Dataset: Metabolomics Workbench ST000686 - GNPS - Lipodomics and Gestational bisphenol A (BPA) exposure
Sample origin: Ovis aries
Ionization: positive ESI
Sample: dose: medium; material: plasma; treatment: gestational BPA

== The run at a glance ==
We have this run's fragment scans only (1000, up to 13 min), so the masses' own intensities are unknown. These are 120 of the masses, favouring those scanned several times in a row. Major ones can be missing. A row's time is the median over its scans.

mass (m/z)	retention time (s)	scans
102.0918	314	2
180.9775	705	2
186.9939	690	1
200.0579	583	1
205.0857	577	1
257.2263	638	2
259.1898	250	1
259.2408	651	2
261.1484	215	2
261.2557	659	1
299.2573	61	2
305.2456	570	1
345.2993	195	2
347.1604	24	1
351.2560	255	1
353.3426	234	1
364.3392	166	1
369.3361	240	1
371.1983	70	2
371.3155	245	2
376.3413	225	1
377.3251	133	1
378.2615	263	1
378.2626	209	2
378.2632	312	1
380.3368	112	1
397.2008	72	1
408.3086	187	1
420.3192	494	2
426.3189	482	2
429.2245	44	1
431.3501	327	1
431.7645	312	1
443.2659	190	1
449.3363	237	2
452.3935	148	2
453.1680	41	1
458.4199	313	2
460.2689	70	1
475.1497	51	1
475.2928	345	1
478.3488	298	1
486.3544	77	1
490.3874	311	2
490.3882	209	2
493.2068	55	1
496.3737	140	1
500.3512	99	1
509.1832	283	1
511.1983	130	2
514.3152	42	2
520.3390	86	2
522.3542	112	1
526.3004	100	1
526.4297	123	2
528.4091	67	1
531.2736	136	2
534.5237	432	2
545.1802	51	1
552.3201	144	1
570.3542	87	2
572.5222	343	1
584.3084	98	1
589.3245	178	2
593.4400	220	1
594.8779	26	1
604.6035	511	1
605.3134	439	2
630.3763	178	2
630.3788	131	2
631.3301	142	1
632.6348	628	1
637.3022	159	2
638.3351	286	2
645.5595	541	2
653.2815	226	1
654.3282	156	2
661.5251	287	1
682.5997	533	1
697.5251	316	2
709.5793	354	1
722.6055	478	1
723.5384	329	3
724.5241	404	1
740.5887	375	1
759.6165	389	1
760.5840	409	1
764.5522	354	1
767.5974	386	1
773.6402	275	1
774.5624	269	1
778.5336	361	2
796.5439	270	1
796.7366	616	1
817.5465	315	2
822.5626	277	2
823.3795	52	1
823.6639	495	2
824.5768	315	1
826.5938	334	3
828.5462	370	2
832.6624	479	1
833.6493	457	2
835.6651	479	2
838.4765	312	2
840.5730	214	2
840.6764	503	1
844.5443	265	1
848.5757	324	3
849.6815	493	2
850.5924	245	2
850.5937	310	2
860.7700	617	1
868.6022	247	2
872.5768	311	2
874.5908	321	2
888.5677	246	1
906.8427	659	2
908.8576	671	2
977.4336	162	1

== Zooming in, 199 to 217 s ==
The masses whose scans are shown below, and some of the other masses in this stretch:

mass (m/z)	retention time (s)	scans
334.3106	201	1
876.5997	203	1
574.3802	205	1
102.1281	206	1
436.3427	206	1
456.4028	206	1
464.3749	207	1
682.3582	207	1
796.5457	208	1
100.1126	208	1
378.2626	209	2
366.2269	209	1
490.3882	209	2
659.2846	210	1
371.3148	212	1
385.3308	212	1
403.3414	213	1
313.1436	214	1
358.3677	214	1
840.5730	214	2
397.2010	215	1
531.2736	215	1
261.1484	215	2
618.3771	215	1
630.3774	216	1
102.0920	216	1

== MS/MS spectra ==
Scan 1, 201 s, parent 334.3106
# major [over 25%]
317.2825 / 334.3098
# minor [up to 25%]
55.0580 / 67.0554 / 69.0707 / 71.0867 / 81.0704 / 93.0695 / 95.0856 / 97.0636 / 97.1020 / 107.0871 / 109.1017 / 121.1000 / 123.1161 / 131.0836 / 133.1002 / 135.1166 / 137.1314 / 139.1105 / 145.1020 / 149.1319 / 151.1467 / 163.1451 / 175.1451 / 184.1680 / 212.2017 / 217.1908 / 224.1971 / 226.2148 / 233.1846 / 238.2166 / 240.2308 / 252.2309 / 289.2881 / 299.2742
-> The ion is C22H40NO+. Confidence 0.99.

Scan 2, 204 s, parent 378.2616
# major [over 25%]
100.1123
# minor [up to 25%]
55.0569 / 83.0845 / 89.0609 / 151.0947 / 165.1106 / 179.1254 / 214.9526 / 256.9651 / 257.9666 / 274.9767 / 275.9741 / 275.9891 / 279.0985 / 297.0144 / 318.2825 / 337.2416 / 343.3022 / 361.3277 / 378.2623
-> C22H36NO4+; most likely C22H35NO4 as [M+H]+. No structure assigned. Confidence 0.78. Class: Benzene and substituted derivatives. A better scan would help confirm this.
Possible structures for C22H35NO4 [M+H]+ (probability): 0.12 CCCCCCCCOC(=O)c1ccccc1C(=O)OCCN(CC)CC; 0.88 other

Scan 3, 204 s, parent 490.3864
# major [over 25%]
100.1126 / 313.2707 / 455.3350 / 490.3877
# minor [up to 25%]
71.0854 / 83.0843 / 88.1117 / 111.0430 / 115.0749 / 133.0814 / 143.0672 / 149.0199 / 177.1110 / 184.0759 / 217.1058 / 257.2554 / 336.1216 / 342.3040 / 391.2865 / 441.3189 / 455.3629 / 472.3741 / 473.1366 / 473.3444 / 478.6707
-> C30H52NO4+; most likely C30H51NO4 as [M+H]+. No structure assigned. Confidence 0.73.

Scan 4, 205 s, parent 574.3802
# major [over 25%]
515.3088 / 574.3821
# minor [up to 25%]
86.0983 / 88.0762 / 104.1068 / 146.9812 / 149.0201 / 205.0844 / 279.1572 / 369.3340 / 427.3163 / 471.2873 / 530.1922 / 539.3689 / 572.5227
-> C28H58NNaO7P+; most likely C28H58NO7P as [M+Na]+. No structure assigned. Confidence 0.70. Class: Glycerophospholipids.

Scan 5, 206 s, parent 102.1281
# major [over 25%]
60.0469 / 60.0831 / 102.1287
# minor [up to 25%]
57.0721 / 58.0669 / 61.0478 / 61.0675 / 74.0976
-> Ion formula probably C6H16N+.

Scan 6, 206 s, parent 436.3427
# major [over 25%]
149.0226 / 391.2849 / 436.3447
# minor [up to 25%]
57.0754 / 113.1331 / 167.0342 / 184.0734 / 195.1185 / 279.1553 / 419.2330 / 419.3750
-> Precursor loses C2H7N to 391.2849. By mass alone: 113.1331 C8H17+.

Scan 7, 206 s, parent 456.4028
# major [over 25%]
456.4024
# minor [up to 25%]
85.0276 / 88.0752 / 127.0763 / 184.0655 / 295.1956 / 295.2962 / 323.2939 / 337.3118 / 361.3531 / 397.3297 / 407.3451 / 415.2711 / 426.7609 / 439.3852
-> Precursor loses C3H9N to 397.3297. By mass alone: 88.0752 C4H10NO+, 85.0276 C4H5O2+.

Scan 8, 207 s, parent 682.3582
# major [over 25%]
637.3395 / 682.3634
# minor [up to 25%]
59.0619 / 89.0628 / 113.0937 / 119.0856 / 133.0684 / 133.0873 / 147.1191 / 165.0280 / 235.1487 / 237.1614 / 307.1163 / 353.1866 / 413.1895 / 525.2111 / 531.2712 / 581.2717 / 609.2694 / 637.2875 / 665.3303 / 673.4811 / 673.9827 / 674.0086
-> Precursor loses NH3 to 665.3303.

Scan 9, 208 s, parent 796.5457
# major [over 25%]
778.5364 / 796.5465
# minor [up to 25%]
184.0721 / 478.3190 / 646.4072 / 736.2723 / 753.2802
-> C44H79NO9P+; most likely C44H78NO9P as [M+H]+. No structure assigned. Confidence 0.81. Class: Glycerophospholipids.

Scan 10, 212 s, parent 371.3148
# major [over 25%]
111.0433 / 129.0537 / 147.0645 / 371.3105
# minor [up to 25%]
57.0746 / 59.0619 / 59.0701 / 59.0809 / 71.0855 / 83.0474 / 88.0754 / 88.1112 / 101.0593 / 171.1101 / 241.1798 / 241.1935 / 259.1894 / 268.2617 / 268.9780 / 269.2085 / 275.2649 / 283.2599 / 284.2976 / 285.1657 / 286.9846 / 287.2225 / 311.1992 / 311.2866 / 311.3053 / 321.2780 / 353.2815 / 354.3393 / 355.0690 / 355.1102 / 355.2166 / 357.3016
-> By mass alone: 88.1112 C5H14N+, 71.0855 C5H11+.

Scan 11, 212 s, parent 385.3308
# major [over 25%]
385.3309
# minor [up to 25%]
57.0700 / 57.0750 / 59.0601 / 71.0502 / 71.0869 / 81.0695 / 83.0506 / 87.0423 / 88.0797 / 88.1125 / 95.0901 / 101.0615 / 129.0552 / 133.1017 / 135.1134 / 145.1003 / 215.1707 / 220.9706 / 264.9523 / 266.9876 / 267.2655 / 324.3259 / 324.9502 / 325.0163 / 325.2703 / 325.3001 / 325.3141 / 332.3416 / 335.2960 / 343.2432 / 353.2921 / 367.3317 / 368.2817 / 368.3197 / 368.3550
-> By mass alone: 129.0552 C6H9O3+, 88.1125 C5H14N+, 81.0695 C6H9+, 59.0601 C2H7N2+, 57.0700 C4H9+.

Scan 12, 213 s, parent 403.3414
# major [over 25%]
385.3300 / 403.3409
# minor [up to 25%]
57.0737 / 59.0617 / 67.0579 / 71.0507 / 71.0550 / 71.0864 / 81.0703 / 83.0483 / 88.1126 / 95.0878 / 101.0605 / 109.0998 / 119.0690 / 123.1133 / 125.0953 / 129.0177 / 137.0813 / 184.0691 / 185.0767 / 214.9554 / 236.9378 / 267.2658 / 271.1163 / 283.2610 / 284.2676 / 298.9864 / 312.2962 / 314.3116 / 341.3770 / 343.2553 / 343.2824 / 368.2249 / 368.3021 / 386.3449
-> Ion formula probably C23H47O5+. A better scan would help confirm this. Confidence 0.84.
Possible structures for C23H46O5 [M+H]+ (probability): 0.08 [3-hydroxy-2,2-bis(hydroxymethyl)propyl] octadecanoate, CCCCCCCCCCCCCCCCCC(=O)OCC(CO)(CO)CO; 0.06 [2-hydroxy-3-(2-hydroxyethoxy)propyl] octadecanoate, CCCCCCCCCCCCCCCCCC(=O)OCC(O)COCCO; 0.86 other

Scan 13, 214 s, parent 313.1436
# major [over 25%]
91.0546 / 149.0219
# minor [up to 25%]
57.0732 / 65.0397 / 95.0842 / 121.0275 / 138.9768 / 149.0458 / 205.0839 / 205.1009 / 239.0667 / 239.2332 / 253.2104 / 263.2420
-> Assigned product ions: 205.0839 C12H13O3+, 149.0219 C8H5O3+, 91.0546 C7H7+. Likely Benzyl butyl phthalate, CCCCOC(=O)c1ccccc1C(=O)OCc1ccccc1 or a close isomer (C19H20O4, [M+H]+). Confidence 0.90. Class: Benzene and substituted derivatives.

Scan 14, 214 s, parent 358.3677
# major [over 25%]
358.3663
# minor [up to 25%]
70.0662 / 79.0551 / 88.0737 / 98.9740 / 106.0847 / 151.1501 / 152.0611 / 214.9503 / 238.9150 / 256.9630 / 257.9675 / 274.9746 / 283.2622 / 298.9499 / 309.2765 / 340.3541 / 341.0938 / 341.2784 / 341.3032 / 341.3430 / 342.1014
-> Ion formula probably C22H48NO2+.

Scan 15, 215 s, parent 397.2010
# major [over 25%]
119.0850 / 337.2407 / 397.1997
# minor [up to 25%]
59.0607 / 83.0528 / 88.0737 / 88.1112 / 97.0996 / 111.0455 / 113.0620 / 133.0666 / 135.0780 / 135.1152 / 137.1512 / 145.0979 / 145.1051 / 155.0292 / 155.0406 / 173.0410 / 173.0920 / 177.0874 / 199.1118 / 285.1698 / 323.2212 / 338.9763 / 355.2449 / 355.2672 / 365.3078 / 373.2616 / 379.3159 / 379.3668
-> By mass alone: 119.0850 C9H11+, 88.1112 C5H14N+.

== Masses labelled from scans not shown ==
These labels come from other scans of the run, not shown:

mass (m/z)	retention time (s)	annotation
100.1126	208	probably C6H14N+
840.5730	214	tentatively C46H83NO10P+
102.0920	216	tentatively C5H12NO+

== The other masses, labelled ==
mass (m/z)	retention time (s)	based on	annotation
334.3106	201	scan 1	C22H40NO+
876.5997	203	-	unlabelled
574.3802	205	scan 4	probably C28H58NO7P [M+Na]+
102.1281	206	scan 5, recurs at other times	tentatively C6H16N+ (perhaps background, or a peak's tail)
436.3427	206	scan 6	unlabelled
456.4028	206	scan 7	unlabelled
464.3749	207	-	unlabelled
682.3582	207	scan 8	unlabelled
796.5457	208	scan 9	probably C44H78NO9P [M+H]+
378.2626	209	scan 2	probably C22H35NO4 [M+H]+
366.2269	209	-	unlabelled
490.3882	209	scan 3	probably C30H51NO4 [M+H]+
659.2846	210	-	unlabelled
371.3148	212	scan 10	unlabelled
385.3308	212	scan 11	unlabelled
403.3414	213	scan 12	tentatively C23H47O5+
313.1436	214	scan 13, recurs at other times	likely Benzyl butyl phthalate or an isomer, C19H20O4 [M+H]+, usually a lab contaminant (perhaps background, or a peak's tail)
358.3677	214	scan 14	tentatively C22H48NO2+
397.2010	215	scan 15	unlabelled
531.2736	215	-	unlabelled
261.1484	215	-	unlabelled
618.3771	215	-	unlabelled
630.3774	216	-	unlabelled